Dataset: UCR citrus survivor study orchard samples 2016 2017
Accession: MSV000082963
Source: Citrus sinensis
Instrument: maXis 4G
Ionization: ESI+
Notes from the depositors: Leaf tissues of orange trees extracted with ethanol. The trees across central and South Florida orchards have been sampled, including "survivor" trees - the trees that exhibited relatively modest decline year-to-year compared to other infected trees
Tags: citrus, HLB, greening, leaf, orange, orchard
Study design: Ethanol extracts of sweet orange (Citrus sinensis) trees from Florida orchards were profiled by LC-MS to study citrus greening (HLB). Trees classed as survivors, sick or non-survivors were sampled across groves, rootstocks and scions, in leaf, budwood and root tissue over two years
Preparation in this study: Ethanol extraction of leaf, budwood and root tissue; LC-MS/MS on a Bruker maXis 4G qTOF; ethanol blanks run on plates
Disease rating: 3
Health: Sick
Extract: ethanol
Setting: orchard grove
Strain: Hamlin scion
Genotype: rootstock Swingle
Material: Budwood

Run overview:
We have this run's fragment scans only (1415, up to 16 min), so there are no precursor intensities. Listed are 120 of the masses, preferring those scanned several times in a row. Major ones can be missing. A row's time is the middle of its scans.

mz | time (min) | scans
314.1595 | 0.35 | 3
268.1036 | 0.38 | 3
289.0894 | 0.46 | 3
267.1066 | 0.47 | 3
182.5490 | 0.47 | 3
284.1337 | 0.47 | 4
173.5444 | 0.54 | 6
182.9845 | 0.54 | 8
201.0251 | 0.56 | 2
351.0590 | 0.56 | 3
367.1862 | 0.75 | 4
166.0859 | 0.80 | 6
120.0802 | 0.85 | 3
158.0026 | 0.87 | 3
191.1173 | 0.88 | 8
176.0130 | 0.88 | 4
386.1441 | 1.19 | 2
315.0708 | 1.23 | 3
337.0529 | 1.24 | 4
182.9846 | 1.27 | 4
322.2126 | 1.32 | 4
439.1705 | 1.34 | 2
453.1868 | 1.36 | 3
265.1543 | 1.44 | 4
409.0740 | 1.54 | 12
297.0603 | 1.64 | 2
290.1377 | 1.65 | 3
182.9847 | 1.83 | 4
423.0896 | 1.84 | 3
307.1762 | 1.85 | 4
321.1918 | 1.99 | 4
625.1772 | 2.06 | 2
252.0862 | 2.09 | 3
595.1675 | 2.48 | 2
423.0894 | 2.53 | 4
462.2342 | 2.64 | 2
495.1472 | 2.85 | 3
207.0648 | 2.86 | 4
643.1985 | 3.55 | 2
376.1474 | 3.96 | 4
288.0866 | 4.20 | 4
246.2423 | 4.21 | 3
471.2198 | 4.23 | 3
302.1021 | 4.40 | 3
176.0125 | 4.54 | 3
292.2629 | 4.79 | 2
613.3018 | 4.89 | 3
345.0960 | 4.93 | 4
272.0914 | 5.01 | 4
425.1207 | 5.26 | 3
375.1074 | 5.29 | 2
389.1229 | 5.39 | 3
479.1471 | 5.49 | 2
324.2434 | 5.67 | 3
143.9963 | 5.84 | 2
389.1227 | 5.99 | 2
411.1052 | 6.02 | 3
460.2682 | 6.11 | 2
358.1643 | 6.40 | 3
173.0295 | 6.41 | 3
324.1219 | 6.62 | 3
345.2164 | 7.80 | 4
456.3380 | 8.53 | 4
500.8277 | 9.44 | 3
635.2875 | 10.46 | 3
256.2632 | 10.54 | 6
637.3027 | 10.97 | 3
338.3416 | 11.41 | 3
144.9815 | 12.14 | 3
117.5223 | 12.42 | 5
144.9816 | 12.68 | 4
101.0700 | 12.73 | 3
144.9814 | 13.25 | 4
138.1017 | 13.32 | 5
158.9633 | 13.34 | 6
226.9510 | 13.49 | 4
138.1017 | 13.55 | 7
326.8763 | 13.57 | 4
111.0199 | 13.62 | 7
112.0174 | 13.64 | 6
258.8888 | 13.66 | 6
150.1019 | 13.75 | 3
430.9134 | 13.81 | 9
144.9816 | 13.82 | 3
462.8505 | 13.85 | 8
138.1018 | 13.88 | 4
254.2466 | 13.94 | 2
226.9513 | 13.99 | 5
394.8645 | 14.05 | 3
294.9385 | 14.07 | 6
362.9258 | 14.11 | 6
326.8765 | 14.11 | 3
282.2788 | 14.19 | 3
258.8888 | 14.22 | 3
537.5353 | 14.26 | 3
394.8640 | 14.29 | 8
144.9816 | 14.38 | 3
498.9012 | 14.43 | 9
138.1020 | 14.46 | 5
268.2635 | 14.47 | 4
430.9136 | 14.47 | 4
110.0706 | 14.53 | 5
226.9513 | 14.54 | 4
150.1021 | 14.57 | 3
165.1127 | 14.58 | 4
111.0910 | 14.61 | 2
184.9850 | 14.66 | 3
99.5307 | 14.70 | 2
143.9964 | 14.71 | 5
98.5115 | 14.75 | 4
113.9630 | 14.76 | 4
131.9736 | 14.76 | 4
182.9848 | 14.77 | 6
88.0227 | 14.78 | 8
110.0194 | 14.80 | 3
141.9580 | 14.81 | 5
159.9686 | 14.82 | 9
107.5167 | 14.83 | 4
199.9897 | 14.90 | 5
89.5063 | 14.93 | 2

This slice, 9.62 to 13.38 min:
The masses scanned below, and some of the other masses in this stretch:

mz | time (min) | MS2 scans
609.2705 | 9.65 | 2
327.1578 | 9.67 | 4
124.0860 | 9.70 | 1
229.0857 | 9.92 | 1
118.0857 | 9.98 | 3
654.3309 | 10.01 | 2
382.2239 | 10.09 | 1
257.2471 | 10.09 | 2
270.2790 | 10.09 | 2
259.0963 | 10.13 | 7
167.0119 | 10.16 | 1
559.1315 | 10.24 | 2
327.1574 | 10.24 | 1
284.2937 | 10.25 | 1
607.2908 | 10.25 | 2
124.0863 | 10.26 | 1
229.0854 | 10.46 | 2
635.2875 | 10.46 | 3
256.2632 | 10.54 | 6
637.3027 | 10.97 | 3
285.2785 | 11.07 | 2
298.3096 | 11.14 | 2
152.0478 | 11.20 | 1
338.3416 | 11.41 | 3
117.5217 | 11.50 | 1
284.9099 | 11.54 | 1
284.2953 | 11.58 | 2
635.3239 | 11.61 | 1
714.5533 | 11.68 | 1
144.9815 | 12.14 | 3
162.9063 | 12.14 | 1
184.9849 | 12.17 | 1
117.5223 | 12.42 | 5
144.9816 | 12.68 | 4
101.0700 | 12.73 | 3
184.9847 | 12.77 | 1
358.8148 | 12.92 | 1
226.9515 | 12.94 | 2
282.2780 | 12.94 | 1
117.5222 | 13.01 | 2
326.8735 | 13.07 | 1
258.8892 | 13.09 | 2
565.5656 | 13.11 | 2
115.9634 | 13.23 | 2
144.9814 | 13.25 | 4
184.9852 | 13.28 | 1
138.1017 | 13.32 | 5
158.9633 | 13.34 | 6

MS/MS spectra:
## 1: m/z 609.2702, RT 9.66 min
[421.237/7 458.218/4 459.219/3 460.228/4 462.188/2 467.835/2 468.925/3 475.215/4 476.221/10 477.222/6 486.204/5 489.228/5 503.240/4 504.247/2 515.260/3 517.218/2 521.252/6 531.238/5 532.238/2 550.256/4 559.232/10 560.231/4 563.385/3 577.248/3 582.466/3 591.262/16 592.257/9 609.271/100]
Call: Best ion formula, uncertain: C35H37N4O6+.
Peak assignments:
609.271 precursor
591.262 C35H35N4O5+ loss of H2O
577.248 C34H33N4O5+ loss of CH4O
559.232 C34H31N4O4+
531.238 C33H31N4O3+ loss of C2H6O3
521.252 C32H33N4O3+ loss of C3H4O3
504.247 C29H34N3O5+
477.222 C29H33O6+
460.228 C32H30NO2+

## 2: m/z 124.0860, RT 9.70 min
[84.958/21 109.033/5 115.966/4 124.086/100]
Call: The ion is C6H10N3+. A better scan would help confirm this.

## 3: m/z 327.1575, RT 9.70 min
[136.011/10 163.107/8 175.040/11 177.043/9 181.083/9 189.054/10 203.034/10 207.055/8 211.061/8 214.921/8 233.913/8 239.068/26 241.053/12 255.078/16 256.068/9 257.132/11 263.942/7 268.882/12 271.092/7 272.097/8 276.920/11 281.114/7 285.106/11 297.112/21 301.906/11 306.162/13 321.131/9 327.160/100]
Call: The ion is C20H23O4+. A better scan would help confirm this.

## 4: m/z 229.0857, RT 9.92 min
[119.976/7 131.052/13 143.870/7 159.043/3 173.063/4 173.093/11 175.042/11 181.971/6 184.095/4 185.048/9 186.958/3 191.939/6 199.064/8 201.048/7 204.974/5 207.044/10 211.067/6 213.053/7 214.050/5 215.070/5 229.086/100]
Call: The ion is C14H13O3+. A better scan would help confirm this.

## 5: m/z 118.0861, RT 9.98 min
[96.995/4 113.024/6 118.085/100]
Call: The ion is C5H12NO2+. A better scan would help confirm this.

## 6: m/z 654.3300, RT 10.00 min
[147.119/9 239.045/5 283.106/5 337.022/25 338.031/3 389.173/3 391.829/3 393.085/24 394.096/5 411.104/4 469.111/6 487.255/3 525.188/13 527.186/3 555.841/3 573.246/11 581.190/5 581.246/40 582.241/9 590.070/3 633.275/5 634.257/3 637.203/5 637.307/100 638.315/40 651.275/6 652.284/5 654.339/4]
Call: Best ion formula, uncertain: C23H49N7NaO13+. Another ion of the same compound would help confirm this.

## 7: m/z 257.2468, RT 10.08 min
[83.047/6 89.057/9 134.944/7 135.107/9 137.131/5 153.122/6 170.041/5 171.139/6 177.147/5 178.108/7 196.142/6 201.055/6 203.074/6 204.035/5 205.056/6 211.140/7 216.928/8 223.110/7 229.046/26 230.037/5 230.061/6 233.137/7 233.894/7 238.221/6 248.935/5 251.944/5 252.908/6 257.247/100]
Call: Best ion formula, uncertain: C16H33O2+. A better scan would help confirm this.

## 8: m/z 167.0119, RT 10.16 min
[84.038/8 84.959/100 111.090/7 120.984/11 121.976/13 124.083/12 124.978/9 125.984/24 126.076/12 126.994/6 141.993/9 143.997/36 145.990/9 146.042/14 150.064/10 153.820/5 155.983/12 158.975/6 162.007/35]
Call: Reads as inorganic or metal-containing ion.

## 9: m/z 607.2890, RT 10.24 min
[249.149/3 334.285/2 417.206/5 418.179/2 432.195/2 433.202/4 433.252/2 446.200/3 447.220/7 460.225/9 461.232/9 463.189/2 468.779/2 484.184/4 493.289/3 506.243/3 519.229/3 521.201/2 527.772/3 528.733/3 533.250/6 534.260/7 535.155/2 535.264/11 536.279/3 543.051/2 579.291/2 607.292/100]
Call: Likely formula C36H38N4O5 ([M+H]+, ion C36H39N4O5+). A better scan would help confirm this.
Peak assignments:
607.292 precursor
579.291 C35H39N4O4+ loss of CO
536.279 C35H38NO4+ loss of CHN3O
534.260 C35H36NO4+ loss of CH3N3O
533.250 C33H33N4O3+ loss of C3H6O2
519.229 C33H31N2O4+ loss of C3H8N2O
506.243 C32H32N3O3+
493.289 C33H37N2O2+
484.184 C28H26N3O5+
463.189 C31H27O4+
461.232 C30H29N4O+
447.220 C29H27N4O+
433.252 C32H33O+
418.179 C29H24NO2+
249.149 C15H21O3+

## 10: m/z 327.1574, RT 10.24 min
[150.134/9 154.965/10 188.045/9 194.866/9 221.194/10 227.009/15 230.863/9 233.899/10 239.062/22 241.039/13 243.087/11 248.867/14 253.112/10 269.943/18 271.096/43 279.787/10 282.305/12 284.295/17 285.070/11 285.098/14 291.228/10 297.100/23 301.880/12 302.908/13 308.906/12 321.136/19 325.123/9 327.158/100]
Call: Best ion formula, uncertain: C20H23O4+. A better scan would help confirm this. Much of the strong signal is not assigned to this ion.

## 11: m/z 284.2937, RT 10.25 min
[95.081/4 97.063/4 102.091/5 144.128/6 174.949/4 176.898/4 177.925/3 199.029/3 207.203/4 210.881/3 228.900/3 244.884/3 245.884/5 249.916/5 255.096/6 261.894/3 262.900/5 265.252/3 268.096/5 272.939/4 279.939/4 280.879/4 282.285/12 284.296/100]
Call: Best ion formula, uncertain: C18H38NO+. A better scan would help confirm this.

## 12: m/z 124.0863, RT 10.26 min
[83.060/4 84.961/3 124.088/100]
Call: Best ion formula, uncertain: C6H10N3+. A better scan would help confirm this.
Peak assignments:
124.088 precursor
83.060 C4H7N2+ loss of C2H3N

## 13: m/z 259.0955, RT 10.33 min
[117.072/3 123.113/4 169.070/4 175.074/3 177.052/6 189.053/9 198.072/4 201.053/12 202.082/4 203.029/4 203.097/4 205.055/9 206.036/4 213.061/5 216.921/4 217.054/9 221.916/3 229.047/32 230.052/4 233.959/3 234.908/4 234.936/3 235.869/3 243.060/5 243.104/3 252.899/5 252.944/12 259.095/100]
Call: Best ion formula, uncertain: C15H15O4+.

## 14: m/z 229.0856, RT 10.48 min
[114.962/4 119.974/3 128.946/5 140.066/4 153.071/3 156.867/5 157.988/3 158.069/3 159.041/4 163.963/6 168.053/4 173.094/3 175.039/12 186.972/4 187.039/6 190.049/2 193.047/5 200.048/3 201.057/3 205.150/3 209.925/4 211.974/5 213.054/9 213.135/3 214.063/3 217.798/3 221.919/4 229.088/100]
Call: The ion is C14H13O3+.

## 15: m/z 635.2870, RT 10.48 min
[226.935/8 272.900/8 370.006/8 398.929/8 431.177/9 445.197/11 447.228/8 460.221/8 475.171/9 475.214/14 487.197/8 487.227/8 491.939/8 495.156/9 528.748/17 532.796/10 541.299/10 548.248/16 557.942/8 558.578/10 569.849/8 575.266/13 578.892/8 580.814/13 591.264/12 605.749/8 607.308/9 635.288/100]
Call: Best ion formula, uncertain: C37H39N4O6+. A better scan would help confirm this.

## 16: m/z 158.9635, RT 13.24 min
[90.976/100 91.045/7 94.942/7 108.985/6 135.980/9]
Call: Reads as salt cluster ion.

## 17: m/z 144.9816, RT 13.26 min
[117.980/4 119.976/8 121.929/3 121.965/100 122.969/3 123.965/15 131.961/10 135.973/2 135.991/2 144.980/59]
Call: Reads as inorganic or metal-containing ion.

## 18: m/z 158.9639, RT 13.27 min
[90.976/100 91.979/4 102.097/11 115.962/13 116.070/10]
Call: Reads as salt cluster ion. A better scan would help confirm this.

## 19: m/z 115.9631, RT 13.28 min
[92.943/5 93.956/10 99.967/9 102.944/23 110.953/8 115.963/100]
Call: Reads as inorganic or metal-containing ion.

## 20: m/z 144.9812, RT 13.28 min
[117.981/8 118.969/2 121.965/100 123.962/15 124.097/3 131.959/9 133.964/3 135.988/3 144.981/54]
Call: Reads as inorganic or metal-containing ion.

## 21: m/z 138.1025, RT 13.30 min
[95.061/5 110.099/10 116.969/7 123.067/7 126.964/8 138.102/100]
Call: Best ion formula, uncertain: C7H12N3+.

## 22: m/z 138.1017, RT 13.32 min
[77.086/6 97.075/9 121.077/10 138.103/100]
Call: Best ion formula, uncertain: C7H12N3+. A better scan would help confirm this.

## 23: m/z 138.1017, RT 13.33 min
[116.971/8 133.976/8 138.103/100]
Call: Best ion formula, uncertain: C7H12N3+. A better scan would help confirm this.

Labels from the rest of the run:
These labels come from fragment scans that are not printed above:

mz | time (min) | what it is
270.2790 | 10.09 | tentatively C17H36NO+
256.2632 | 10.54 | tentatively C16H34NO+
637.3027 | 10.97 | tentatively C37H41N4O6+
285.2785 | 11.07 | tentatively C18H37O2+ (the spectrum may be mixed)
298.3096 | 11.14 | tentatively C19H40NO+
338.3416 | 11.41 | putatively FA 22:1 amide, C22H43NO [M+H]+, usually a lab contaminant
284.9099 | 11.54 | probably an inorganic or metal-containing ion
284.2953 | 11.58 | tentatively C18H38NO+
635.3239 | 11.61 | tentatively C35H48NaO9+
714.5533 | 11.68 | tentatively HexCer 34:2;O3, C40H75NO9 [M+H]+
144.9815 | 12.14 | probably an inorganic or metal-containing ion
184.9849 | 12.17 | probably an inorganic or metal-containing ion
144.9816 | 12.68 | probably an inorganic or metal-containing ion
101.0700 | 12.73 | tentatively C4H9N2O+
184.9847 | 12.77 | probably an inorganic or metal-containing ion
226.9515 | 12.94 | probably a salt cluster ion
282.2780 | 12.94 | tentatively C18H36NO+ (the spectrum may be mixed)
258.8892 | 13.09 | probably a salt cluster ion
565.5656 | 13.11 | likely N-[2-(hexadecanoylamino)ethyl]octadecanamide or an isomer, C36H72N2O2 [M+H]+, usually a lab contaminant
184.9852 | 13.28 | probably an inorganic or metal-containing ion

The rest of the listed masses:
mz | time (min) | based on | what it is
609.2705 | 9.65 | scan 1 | tentatively C35H37N4O6+
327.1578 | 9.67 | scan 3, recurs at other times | probably C20H23O4+ (perhaps background, or a peak's tail)
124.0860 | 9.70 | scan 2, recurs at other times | probably C6H10N3+ (perhaps background, or a peak's tail)
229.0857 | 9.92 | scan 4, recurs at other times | probably C14H13O3+ (perhaps background, or a peak's tail)
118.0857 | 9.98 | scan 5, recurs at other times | probably C5H12NO2+ (perhaps background, or a peak's tail)
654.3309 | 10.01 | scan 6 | tentatively C23H49N7NaO13+
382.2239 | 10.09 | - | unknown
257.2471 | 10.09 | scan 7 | tentatively C16H33O2+
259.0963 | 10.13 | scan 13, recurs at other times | tentatively C15H15O4+ (perhaps background, or a peak's tail)
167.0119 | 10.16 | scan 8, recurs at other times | probably an inorganic or metal-containing ion (perhaps background, or a peak's tail)
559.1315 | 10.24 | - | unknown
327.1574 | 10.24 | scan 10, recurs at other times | tentatively C20H23O4+ (the spectrum may be mixed) (perhaps background, or a peak's tail)
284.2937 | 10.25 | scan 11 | tentatively C18H38NO+
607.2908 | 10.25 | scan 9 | probably C36H38N4O5 [M+H]+
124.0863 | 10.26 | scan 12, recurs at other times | tentatively C6H10N3+ (perhaps background, or a peak's tail)
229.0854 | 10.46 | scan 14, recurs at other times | probably C14H13O3+ (perhaps background, or a peak's tail)
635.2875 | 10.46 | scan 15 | tentatively C37H39N4O6+
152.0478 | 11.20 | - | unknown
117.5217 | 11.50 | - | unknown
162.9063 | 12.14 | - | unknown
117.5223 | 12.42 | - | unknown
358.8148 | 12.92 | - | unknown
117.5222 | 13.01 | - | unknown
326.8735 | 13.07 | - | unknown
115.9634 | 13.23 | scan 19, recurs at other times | probably an inorganic or metal-containing ion (perhaps background, or a peak's tail)
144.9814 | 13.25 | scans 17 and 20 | probably an inorganic or metal-containing ion
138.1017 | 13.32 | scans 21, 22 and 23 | tentatively C7H12N3+
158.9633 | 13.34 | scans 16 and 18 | probably a salt cluster ion